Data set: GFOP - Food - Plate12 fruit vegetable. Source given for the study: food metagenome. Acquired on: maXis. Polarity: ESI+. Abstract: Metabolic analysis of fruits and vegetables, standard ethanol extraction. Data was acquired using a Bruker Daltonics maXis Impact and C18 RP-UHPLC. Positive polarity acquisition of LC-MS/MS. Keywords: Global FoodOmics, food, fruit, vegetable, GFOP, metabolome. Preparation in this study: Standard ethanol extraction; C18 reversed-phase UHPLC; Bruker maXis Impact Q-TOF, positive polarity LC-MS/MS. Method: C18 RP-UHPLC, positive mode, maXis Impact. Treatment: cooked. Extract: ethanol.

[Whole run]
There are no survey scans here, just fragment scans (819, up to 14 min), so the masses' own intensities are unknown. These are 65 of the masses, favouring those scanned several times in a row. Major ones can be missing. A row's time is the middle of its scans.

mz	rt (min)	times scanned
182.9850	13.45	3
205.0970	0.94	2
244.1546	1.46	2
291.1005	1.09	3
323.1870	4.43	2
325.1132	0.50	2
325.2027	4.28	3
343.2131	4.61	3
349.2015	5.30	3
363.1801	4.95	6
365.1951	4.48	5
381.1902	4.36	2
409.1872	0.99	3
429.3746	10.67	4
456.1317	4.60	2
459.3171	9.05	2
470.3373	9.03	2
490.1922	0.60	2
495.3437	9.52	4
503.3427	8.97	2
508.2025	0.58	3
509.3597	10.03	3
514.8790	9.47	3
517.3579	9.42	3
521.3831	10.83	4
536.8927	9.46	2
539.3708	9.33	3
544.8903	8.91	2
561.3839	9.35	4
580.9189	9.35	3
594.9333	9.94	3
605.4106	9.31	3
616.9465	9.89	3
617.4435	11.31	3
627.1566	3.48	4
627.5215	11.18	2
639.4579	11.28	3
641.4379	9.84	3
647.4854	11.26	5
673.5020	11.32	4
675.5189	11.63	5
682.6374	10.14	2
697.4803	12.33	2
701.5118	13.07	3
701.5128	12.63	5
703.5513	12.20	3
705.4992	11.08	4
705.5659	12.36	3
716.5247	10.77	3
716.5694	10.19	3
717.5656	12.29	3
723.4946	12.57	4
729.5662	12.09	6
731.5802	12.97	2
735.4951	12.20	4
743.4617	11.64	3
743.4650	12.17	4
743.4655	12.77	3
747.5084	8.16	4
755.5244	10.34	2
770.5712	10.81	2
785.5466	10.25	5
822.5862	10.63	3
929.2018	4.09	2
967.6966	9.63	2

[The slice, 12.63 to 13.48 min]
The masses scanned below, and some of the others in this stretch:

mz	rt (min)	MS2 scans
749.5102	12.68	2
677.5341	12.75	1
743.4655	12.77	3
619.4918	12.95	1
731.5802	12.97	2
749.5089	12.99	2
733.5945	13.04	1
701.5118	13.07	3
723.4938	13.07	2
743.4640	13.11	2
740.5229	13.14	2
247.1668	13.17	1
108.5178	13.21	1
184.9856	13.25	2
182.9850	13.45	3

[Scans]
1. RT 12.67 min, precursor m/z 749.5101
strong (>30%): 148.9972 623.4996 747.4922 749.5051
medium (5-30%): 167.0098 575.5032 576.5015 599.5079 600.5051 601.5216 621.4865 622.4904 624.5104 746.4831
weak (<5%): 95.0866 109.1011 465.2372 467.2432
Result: Ion C41H75NaO8P+, likely [M+Na]+ of C41H75O8P; structure open. Class: Glycerophospholipids.
Assigned peaks: 749.5051 C41H75NaO8P+ (precursor); 601.5216 C39H69O4+; 465.2372 C23H39NaO6P+; 148.9972 C2H7NaO4P+; 109.1011 C8H13+

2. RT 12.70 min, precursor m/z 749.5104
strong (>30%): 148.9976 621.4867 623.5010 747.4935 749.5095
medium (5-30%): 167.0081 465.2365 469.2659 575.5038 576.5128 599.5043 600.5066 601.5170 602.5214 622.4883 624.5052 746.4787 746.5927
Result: Ion C41H75NaO8P+, likely [M+Na]+ of C41H75O8P; structure open. Class: Glycerophospholipids.
Assigned peaks: 749.5095 C41H75NaO8P+ (precursor); 576.5128 C37H68O4+•; 469.2659 C23H43NaO6P+; 465.2365 C23H39NaO6P+; 167.0081 C2H9NaO5P+; 148.9976 C2H7NaO4P+

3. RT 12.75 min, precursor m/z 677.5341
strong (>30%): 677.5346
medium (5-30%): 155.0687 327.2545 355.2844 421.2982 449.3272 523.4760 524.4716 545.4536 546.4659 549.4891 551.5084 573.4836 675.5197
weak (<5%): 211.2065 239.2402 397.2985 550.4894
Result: Ion formula probably C39H74NaO7+.

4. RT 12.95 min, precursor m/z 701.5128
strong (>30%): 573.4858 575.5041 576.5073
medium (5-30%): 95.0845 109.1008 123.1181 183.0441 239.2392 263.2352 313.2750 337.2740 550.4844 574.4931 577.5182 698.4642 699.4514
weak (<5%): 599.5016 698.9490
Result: Tentatively 1-palmitoyl-2-linoleoyl-glycero-3-phosphoethanol, CCCCCC=CCC=CCCCCCCCC(=O)OC(COC(=O)CCCCCCCCCCCCCCC)COP(=O)(O)OCC or a related isomer (C39H73O8P, [M+H]+). Class: Glycerophospholipids.
Assigned peaks: 599.5016 C39H67O4+; 577.5182 C37H69O4+; 575.5041 C37H67O4+; 573.4858 C37H65O4+; 337.2740 C21H37O3+; 313.2750 C19H37O3+; 263.2352 C18H31O+; 183.0441 C12H7O2+; 109.1008 C8H13+; 95.0845 C7H11+

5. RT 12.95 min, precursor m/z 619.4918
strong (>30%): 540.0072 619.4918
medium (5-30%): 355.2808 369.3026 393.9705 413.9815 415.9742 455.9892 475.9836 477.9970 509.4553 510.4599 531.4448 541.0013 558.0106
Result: The ion is C36H68NaO6+.

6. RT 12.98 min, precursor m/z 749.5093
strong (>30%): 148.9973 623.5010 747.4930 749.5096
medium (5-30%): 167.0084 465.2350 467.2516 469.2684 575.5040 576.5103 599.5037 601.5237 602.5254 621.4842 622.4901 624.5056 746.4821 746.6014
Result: Ion C41H75NaO8P+, likely [M+Na]+ of C41H75O8P; structure open. Class: Glycerophospholipids.
Assigned peaks: 749.5096 C41H75NaO8P+ (precursor); 467.2516 C23H41NaO6P+; 465.2350 C23H39NaO6P+; 167.0084 C2H9NaO5P+; 148.9973 C2H7NaO4P+

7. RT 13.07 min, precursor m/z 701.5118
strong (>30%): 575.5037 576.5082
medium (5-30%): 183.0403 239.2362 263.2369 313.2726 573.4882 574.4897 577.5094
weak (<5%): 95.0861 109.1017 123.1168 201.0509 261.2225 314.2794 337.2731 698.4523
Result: Tentatively 1-palmitoyl-2-linoleoyl-glycero-3-phosphoethanol, CCCCCC=CCC=CCCCCCCCC(=O)OC(COC(=O)CCCCCCCCCCCCCCC)COP(=O)(O)OCC or a related isomer (C39H73O8P, [M+H]+). Class: Glycerophospholipids.
Assigned peaks: 575.5037 C37H67O4+; 573.4882 C37H65O4+; 337.2731 C21H37O3+; 313.2726 C19H37O3+; 263.2369 C18H31O+; 239.2362 C16H31O+; 109.1017 C8H13+; 95.0861 C7H11+

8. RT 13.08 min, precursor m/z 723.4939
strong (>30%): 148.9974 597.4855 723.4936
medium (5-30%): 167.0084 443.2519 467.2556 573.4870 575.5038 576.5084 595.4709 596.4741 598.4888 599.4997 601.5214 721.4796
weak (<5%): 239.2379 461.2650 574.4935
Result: Comes out with scan 4, and the two masses fit one molecule, C39H73O8P, as [M+H]+ there and [M+Na]+ here. Without that clue: Tentatively CCCCCC=CCC=CCCCCCCCC(=O)OCC(COP(=O)(O)OCC)OC(=O)CCCCCCCCCCCCCCC or a related isomer (C39H73O8P, [M+Na]+). Class: Glycerophospholipids.
Assigned peaks: 723.4936 C39H73NaO8P+ (precursor); 599.4997 C37H68NaO4+; 467.2556 C23H41NaO6P+; 443.2519 C21H41NaO6P+; 239.2379 C16H31O+; 167.0084 C2H9NaO5P+; 148.9974 C2H7NaO4P+

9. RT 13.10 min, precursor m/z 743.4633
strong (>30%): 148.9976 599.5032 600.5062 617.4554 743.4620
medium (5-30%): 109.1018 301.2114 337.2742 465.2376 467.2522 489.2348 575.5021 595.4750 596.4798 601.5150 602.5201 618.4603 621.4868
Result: Ion C41H69NaO8P+, likely [M+Na]+ of C41H69O8P; structure open. Class: Glycerophospholipids.
Assigned peaks: 743.4620 C41H69NaO8P+ (precursor); 621.4868 C39H66NaO4+; 601.5150 C39H69O4+; 595.4750 C39H63O4+; 489.2348 C25H39NaO6P+; 467.2522 C23H41NaO6P+; 337.2742 C21H37O3+; 148.9976 C2H7NaO4P+; 109.1018 C8H13+
Chance of each structure for C41H69O8P [M+Na]+: 0.52 CCC=CCC=CCC=CCCCCCCCC(=O)OCC(COP(=O)(O)OCC)OC(=O)CCCCCCCC=CCC=CCC=CCC; 0.11 CCC=CCC=CCC=CCCCCCCCCCC(=O)OC(COC(=O)CCCCCC=CCC=CCC=CCC)COP(=O)(O)OCC; 0.37 not listed

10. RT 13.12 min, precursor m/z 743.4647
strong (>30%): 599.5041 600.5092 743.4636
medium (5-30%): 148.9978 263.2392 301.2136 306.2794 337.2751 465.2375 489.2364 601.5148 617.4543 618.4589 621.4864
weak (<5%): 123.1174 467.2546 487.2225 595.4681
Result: Ion C41H69NaO8P+, likely [M+Na]+ of C41H69O8P; structure open. Class: Glycerophospholipids. This scan alone may not settle the call.
Assigned peaks: 743.4636 C41H69NaO8P+ (precursor); 621.4864 C39H66NaO4+; 489.2364 C25H39NaO6P+; 337.2751 C21H37O3+; 301.2136 C18H30NaO2+; 148.9978 C2H7NaO4P+
Chance of each structure for C41H69O8P [M+Na]+: 0.46 CCC=CCC=CCC=CCCCCCCCC(=O)OCC(COP(=O)(O)OCC)OC(=O)CCCCCCCC=CCC=CCC=CCC; 0.10 CCC=CCC=CCC=CCCCCCCCCCC(=O)OC(COC(=O)CCCCCC=CCC=CCC=CCC)COP(=O)(O)OCC; 0.44 not listed

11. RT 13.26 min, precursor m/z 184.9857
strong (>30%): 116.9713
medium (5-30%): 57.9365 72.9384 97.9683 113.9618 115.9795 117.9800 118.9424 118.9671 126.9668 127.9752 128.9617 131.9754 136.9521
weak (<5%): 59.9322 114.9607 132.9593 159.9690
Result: Likely inorganic or metal-containing ion.

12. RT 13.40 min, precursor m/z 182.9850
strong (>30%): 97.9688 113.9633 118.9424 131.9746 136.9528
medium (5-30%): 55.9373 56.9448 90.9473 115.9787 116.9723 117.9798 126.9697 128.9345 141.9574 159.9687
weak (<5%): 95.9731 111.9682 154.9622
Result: Likely inorganic or metal-containing ion.

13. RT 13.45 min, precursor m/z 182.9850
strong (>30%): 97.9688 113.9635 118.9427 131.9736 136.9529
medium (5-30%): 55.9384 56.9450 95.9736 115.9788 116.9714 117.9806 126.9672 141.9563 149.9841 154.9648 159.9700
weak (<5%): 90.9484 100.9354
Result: Likely inorganic or metal-containing ion.

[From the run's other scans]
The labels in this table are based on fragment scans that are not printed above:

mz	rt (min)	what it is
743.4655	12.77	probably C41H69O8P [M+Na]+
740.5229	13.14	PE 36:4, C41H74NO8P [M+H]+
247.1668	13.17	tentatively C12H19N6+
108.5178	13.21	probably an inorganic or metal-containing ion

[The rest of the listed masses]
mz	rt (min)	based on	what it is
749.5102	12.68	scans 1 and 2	probably C41H75O8P [M+Na]+
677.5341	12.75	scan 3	tentatively C39H74NaO7+
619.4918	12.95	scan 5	probably C36H68NaO6+
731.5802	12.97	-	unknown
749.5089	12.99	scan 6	probably C41H75O8P [M+Na]+
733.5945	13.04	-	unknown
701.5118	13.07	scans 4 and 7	tentatively 1-palmitoyl-2-linoleoyl-glycero-3-phosphoethanol or an isomer, C39H73O8P [M+H]+
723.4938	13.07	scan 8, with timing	tentatively CCCCCC=CCC=CCCCCCCCC(=O)OCC(COP(=O)(O)OCC)OC(=O)CCCCCCCCCCCCCCC or an isomer, C39H73O8P [M+Na]+, though it may just be [M+Na]+ of the molecule that gives 701.5118 (C39H73O8P)
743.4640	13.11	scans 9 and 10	probably C41H69O8P [M+Na]+
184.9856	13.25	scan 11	probably an inorganic or metal-containing ion
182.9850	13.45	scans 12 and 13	probably an inorganic or metal-containing ion